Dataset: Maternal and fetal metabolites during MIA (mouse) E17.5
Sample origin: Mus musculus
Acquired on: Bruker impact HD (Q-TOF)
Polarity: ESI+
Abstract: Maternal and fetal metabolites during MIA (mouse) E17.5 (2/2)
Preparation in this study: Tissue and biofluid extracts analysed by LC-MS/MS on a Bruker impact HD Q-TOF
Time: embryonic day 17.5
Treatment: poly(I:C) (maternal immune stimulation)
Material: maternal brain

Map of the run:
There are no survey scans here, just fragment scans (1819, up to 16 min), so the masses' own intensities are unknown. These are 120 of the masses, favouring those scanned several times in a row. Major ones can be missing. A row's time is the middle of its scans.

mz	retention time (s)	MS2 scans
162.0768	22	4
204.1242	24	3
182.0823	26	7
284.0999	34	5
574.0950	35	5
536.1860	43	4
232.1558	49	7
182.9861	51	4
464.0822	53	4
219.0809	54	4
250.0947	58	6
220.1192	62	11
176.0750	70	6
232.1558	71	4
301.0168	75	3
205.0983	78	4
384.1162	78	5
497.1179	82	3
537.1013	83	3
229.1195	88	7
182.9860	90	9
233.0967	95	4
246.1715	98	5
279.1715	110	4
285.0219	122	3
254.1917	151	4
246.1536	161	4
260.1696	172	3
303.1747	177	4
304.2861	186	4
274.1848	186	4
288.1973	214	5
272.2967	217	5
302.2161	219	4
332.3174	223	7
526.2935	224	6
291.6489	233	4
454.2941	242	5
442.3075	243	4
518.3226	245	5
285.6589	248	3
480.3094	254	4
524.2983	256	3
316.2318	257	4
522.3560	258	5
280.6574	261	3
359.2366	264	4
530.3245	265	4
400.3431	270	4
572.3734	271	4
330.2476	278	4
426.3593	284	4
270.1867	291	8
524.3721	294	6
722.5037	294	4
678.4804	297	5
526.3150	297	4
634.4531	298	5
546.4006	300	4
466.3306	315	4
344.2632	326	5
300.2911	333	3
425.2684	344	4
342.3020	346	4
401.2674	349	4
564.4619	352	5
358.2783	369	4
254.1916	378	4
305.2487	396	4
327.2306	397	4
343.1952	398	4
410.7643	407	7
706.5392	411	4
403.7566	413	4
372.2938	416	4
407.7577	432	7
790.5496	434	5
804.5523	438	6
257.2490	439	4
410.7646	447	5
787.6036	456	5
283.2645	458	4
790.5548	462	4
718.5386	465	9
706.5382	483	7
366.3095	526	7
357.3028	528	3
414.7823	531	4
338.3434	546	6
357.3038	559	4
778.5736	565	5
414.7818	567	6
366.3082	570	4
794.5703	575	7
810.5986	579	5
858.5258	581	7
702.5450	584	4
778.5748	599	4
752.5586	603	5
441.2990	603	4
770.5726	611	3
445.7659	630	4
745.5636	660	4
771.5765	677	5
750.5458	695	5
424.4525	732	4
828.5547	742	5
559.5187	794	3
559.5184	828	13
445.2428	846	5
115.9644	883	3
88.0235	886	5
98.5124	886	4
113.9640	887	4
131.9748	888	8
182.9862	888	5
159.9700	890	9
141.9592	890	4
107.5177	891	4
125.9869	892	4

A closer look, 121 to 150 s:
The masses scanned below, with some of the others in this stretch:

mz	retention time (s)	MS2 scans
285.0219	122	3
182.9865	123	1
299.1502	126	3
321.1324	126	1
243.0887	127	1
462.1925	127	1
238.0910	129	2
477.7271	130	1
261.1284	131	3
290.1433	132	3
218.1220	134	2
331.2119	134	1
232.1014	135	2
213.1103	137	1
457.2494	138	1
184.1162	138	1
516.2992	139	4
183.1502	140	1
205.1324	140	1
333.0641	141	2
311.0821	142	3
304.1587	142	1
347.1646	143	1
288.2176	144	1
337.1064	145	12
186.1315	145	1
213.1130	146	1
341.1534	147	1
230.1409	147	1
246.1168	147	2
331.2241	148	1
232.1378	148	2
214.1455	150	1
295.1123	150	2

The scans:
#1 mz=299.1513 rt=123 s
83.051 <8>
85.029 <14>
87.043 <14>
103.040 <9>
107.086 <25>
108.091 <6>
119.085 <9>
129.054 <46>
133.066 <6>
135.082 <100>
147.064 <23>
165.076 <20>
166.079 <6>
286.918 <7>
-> Ion C15H23O6+, likely [M+H]+ of C15H22O6; structure open. (p = 0.92).
Peak formulas, by exact mass: 85.029 C4H5O2+ | 87.043 C4H7O2+ | 103.040 C4H7O3+ | 107.086 C8H11+ | 119.085 C9H11+ | 129.054 C6H9O3+ | 147.064 C6H11O4+ | 165.076 C6H13O5+
Chance of each structure for C15H22O6 [M+H]+: Cc1ccc(C2OCC(O)C(C(O)C(O)CO)O2)cc1C 16% | Cc1ccc(C2OC(CO)C(O)C(C(O)CO)O2)cc1C 8% | Cc1ccc(C2OCC(O)C(C(O)C(O)CO)O2)c(C)c1 6% | none of these 70%

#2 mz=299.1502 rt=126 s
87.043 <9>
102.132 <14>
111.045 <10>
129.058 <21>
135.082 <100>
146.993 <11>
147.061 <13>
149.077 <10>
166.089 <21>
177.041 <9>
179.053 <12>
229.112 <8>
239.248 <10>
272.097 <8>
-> The ion is C15H23O6+. A better scan would help confirm this. Much of the strong signal is not assigned to this ion.

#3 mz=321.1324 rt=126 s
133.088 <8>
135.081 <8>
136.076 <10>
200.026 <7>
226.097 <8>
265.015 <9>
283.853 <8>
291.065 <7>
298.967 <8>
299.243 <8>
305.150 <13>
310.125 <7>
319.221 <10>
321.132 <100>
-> Comes out with scan 1, and the two masses fit one molecule, C15H22O6, as [M+H]+ there and [M+Na]+ here. The ion is then C15H22NaO6+.

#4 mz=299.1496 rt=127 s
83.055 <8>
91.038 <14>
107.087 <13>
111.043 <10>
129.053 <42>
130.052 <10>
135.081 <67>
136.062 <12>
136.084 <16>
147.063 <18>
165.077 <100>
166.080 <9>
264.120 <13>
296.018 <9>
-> The ion is C15H23O6+. A better scan would help confirm this.

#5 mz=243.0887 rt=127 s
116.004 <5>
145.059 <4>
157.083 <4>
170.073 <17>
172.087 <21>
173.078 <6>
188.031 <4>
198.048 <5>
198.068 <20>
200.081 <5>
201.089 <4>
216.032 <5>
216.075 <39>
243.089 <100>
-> Tentatively lumichrome, Cc1cc2nc3[nH]c(=O)[nH]c(=O)c3nc2cc1C (C12H10N4O2, [M+H]+).

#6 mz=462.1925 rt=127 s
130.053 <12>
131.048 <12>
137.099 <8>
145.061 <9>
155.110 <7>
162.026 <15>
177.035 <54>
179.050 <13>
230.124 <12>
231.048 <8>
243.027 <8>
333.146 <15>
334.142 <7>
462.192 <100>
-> Ion C19H32N3O8S+, likely [M+H]+ of C19H31N3O8S; structure open. (p = 0.76). Class: Carboxylic acids and derivatives. A better scan would help confirm this.
Peak formulas, by exact mass: 130.053 C8H6N2+• | 131.048 C7H5N3+• | 145.061 C5H9N2O3+ | 177.035 C8H7N3S+• | 179.050 C13H7O+ | 231.048 C13H11O2S+ | 333.146 C14H25N2O5S+ | 462.192 precursor

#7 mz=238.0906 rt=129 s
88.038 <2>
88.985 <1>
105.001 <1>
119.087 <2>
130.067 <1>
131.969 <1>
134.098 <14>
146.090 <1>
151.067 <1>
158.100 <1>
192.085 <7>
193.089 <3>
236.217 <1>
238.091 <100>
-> Ion formula probably C12H16NO2S+. This spectrum alone may not be enough to confirm it.

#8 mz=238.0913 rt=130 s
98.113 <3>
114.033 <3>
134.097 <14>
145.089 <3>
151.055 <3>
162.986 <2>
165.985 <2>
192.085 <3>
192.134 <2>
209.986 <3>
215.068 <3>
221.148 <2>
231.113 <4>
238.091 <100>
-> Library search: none. Formula candidates: C12H16NO2S+, score 0.37. Losses from the precursor: CH2O2 to 192.085. Small ions: 134.097 C9H12N+.

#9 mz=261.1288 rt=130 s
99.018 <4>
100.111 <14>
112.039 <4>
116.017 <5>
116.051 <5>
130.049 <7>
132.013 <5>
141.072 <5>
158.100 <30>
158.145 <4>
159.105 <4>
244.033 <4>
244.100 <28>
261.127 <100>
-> [M+H]+ of C11H20N2O3S; a weak lead is 2-[(2-pentyl-1,3-thiazolidine-4-carbonyl)amino]acetic acid, CCCCCC1NC(C(=O)NCC(=O)O)CS1 or something close to it. (p = 0.50).
Peak formulas, by exact mass: 100.111 C6H14N+ | 112.039 C5H6NO2+ | 116.017 C4H6NOS+ | 116.051 C8H6N+ | 130.049 C5H8NO3+ | 158.100 C8H16NS+ | 244.100 C11H18NO3S+ (loss of NH3) | 261.127 precursor
Chance of each structure for C11H20N2O3S [M+H]+: 2-[(2-pentyl-1,3-thiazolidine-4-carbonyl)amino]acetic acid, CCCCCC1NC(C(=O)NCC(=O)O)CS1 32% | none of these 68%

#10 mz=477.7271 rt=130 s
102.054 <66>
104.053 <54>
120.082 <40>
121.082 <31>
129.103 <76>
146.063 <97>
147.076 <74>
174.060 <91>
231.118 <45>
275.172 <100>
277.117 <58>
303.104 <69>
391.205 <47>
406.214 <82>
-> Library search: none. No formula scored well. Small ions: 147.076 C5H11N2O3+, 129.103 C6H13N2O+, 102.054 C4H8NO2+.

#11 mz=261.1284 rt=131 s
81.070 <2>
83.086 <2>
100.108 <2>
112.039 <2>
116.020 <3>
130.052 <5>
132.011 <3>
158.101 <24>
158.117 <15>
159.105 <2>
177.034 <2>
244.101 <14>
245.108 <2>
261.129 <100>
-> Ion formula probably C11H21N2O3S+. (p = 0.73).
Peak formulas, by exact mass: 81.070 C6H9+ | 83.086 C6H11+ | 112.039 C5H6NO2+ | 130.052 C8H6N2+• | 132.011 C4H6NO2S+ | 158.117 C8H16NO2+ | 177.034 C5H9N2O3S+ (loss of C6H12) | 244.101 C11H18NO3S+ (loss of NH3) | 261.129 precursor

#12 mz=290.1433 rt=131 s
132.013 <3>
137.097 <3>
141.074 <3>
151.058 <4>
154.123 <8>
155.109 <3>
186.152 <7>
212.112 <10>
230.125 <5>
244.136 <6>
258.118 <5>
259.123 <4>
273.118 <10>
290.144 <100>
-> Ion C13H24NO4S+, likely [M+H]+ of C13H23NO4S; structure open. A better scan would help confirm this. (p = 0.84).
Peak formulas, by exact mass: 137.097 C9H13O+ | 141.074 C8H13S+ | 151.058 C9H11S+ | 154.123 C9H16NO+ | 212.112 C11H18NOS+ (loss of C2H6O3) | 244.136 C12H22NO2S+ (loss of CH2O2) | 290.144 precursor
Chance of each structure for C13H23NO4S [M+H]+: COC(=O)CCCCCCCC1NC(C(=O)O)CS1 (in silico) 17% | none of these 83%

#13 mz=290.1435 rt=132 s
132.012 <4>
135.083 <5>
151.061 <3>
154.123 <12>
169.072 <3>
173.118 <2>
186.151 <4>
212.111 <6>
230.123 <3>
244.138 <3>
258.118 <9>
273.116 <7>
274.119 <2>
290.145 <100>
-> Ion C13H24NO4S+, likely [M+H]+ of C13H23NO4S; structure open. (p = 0.84). Class: Carboxylic acids and derivatives.
Peak formulas, by exact mass: 132.012 C4H6NO2S+ | 135.083 C6H15OS+ | 154.123 C9H16NO+ | 169.072 C8H11NO3+• | 173.118 C9H17O3+ | 212.111 C11H18NOS+ (loss of C2H6O3) | 244.138 C12H22NO2S+ (loss of CH2O2) | 258.118 C12H20NO3S+ (loss of CH4O) | 273.116 C13H21O4S+ (loss of NH3) | 290.145 precursor
Chance of each structure for C13H23NO4S [M+H]+: COC(=O)CCCCCCCC1NC(C(=O)O)CS1 (in silico) 21% | none of these 79%

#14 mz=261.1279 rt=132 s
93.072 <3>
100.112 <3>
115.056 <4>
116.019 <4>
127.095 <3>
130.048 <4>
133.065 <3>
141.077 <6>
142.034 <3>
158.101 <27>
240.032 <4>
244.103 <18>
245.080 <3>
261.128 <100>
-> Ion formula probably C11H21N2O3S+. A better scan would help confirm this.

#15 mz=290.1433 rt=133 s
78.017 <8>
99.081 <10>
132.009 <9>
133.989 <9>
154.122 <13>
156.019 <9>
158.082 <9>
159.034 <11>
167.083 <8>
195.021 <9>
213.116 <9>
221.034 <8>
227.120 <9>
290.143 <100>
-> Ion formula probably C13H24NO4S+. A better scan would help confirm this.

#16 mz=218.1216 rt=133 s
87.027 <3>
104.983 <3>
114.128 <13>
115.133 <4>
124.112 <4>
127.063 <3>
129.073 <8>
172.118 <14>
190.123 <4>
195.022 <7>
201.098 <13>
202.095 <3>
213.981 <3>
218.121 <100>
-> Ion C10H20NO2S+, likely [M+H]+ of C10H19NO2S; structure open.

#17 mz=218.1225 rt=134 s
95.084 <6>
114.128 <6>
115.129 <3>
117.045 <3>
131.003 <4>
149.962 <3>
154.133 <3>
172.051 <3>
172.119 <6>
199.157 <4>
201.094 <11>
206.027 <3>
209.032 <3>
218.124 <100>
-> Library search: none. No formula scored well. Small ions: 172.119 C6H14N5O+, 114.128 C7H16N+.

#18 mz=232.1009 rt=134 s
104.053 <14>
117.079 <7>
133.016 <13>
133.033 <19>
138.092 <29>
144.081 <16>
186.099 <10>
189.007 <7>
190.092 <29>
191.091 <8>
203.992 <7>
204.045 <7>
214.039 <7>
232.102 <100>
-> Ion formula probably C10H18NO3S+.

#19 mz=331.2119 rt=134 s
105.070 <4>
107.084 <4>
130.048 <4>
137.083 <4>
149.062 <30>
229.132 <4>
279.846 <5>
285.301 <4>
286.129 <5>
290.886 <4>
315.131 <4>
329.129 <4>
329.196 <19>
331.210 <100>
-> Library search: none. No formula scored well. Small ions: 105.070 C8H9+.

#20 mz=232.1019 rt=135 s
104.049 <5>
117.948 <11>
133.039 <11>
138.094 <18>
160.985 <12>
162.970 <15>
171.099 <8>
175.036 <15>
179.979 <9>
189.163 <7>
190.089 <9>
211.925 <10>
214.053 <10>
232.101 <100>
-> Ion formula probably C10H18NO3S+. A better scan would help confirm this.

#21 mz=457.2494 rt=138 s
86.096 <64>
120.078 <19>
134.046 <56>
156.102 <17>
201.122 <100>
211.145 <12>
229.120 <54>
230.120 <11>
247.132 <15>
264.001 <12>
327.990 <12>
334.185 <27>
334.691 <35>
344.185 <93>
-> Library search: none. No formula scored well. Small ions: 156.102 C8H14NO2+, 86.096 C5H12N+. Often a marker: 86.096 (leucine or isoleucine immonium); isomers are possible.

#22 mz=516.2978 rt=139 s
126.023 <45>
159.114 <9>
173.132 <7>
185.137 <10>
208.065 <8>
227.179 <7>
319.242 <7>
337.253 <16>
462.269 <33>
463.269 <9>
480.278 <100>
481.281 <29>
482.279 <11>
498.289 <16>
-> taurohyocholic acid, CC(CCC(=O)NCCS(=O)(=O)O)C1CCC2C3C(O)C(O)C4CC(O)CCC4(C)C3CCC12C or a close isomer (C26H45NO7S, [M+H]+). (p = 0.92). Class: Steroids and steroid derivatives.
Peak formulas, by exact mass: 173.132 C13H17+ | 185.137 C11H21S+ | 208.065 C7H14NO4S+ | 227.179 C17H23+ | 319.242 C24H31+ | 337.253 C24H33O+ | 462.269 C26H40NO4S+ (loss of 3 H2O) | 480.278 C26H42NO5S+ (loss of 2 H2O) | 498.289 C26H44NO6S+ (loss of H2O)
Chance of each structure for C26H45NO7S [M+H]+: taurohyocholic acid, CC(CCC(=O)NCCS(=O)(=O)O)C1CCC2C3C(O)C(O)C4CC(O)CCC4(C)C3CCC12C 27% | CC(CCC(=O)NCCS(=O)(=O)O)C1CCC2C3CC(O)C4CC(O)CCC4(C)C3CC(O)C12C 7% | CC(CCC(=O)NCCS(=O)(=O)O)C1CCC2C3(O)CCC4CC(O)CCC4(C)C3CC(O)C12C 5% | none of these 61%

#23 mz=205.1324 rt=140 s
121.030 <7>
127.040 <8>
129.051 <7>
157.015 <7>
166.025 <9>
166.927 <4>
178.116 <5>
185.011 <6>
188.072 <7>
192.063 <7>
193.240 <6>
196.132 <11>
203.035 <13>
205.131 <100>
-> Ion formula probably C10H18N2NaO+. A better scan would help confirm this.

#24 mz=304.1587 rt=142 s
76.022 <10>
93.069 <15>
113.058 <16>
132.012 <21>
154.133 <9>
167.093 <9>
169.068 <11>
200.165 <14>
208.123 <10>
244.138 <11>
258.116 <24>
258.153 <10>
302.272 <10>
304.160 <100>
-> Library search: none. No formula scored well. Losses from the precursor: CH2O2 to 258.153, C2H6O to 258.116, C2H4O2 to 244.138.

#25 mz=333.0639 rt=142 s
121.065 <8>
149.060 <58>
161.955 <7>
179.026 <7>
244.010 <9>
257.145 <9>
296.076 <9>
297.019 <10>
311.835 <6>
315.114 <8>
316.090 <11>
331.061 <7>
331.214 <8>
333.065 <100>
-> The ion is C12H14N4NaO4S+. This ion alone may not settle the call.

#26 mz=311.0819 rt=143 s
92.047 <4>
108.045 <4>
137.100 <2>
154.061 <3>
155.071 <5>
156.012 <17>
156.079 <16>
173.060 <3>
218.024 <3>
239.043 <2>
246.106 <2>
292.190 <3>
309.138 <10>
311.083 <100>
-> Tentatively Sulfadimethoxine, COc1cc(NS(=O)(=O)c2ccc(N)cc2)nc(OC)n1 (C12H14N4O4S, [M+H]+). (p = 0.66).
Peak formulas, by exact mass: 108.045 C6H6NO+ | 154.061 C6H8N3O2+ | 155.071 C8H11O3+ | 156.012 C6H6NO2S+ | 218.024 C6H8N3O4S+ (loss of C6H7N) | 311.083 precursor
Chance of each structure for C12H14N4O4S [M+H]+: Sulfadimethoxine, COc1cc(NS(=O)(=O)c2ccc(N)cc2)nc(OC)n1 66% | sulphamoprine, COc1cc(OC)nc(NS(=O)(=O)c2ccc(N)cc2)n1 14% | Sulfadoxine, COc1ncnc(NS(=O)(=O)c2ccc(N)cc2)c1OC 14% | none of these 6%

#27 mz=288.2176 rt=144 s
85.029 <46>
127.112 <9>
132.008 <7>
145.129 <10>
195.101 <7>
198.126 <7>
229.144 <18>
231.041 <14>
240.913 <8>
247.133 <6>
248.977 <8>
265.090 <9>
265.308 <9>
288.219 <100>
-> The ion is C15H30NO4+.

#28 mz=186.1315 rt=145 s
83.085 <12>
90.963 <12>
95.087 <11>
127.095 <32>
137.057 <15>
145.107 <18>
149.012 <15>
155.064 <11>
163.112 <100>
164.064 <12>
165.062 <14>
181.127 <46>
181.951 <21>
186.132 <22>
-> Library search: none. No formula scored well. Small ions: 95.087 C7H11+, 83.085 C6H11+.

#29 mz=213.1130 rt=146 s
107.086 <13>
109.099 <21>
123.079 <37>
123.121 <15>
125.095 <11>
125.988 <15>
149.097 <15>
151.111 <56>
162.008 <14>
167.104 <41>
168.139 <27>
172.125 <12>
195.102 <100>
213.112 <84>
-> Ion C11H17O4+, likely [M+H]+ of C11H16O4; structure open. (p = 0.77).
Peak formulas, by exact mass: 107.086 C8H11+ | 125.095 C8H13O+ (loss of C3H4O3) | 149.097 C10H13O+ (loss of CH2O2 + H2O) | 151.111 C10H15O+ (loss of CH2O3) | 195.102 C11H15O3+ (loss of H2O) | 213.112 precursor

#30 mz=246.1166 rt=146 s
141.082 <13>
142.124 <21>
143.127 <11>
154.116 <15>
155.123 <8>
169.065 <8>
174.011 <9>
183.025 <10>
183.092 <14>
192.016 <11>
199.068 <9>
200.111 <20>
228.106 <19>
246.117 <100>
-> Ion formula probably C11H20NO3S+.

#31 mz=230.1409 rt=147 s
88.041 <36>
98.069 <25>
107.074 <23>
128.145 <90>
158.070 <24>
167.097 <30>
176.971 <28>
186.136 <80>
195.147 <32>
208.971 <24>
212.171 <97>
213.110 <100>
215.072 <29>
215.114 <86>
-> Elutes with scan 29, and the two masses fit one molecule, C11H16O4, as [M+H]+ there and [M+NH4]+ here. The ion is then C11H20NO4+.

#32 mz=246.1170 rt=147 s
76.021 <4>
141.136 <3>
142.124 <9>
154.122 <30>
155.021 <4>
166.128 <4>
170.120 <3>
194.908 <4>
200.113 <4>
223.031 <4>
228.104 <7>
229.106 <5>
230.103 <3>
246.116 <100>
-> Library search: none. Formula candidates: C11H20NO3S+, score 0.33.

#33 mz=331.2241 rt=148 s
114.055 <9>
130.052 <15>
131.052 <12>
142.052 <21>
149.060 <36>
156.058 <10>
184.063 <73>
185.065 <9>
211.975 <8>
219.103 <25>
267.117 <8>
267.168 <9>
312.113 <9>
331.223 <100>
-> Ion formula probably C16H31N2O5+. A better scan would help confirm this.

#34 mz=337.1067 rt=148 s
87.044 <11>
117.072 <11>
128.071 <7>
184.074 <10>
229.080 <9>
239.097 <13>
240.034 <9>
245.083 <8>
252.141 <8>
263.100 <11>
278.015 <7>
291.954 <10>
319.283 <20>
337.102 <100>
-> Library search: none. No formula scored well. Small ions: 87.044 C4H7O2+.

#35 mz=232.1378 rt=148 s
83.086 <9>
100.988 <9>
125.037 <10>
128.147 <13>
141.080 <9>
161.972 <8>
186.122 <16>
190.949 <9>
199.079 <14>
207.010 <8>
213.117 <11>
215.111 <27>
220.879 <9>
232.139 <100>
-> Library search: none. No formula scored well. Losses from the precursor: NH3 to 215.111. Small ions: 83.086 C6H11+.

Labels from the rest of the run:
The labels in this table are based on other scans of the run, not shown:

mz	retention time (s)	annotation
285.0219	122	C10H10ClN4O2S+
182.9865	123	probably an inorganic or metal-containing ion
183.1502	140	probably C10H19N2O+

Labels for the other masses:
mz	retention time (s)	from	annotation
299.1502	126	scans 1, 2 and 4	probably C15H22O6 [M+H]+
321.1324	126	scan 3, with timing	probably [M+Na]+ of the molecule that gives 299.1502 (C15H22O6)
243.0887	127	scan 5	tentatively lumichrome, C12H10N4O2 [M+H]+
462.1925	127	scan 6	probably C19H31N3O8S [M+H]+
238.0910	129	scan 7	tentatively C12H16NO2S+
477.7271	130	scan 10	not assigned
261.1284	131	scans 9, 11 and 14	tentatively 2-[(2-pentyl-1,3-thiazolidine-4-carbonyl)amino]acetic acid or an isomer, C11H20N2O3S [M+H]+
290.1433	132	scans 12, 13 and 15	probably C13H23NO4S [M+H]+
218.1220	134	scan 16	probably C10H19NO2S [M+H]+
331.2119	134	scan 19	not assigned
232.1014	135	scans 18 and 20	tentatively C10H18NO3S+
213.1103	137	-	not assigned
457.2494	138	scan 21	not assigned
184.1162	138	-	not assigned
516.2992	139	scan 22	taurohyocholic acid or an isomer, C26H45NO7S [M+H]+
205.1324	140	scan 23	tentatively C10H18N2NaO+
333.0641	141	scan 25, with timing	probably [M+Na]+ of the molecule that gives 311.0821 (tentatively Sulfadimethoxine), often an added standard
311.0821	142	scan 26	tentatively Sulfadimethoxine, C12H14N4O4S [M+H]+, often an added standard
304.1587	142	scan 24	not assigned
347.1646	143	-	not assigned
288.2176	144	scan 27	probably C15H30NO4+
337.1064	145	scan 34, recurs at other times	not assigned (perhaps background, or a peak's tail)
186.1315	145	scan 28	not assigned
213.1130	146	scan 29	probably C11H16O4 [M+H]+
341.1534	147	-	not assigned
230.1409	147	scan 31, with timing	probably [M+NH4]+ of the molecule that gives 213.1130 (C11H16O4)
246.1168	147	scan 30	tentatively C11H20NO3S+
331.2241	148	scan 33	tentatively C16H31N2O5+
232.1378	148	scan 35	not assigned
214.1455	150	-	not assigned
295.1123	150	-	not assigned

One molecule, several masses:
- At 126 s, 2 masses probably come from one molecule, C15H22O6: 299.1502 [M+H]+ and 321.1324 [M+Na]+.
- At 142 s, 2 masses probably come from one molecule, tentatively Sulfadimethoxine (C12H14N4O4S), often an added standard: 311.0821 [M+H]+ and 333.0641 [M+Na]+.
- At 146 s, 2 masses probably come from one molecule, C11H16O4: 213.1130 [M+H]+ and 230.1409 [M+NH4]+.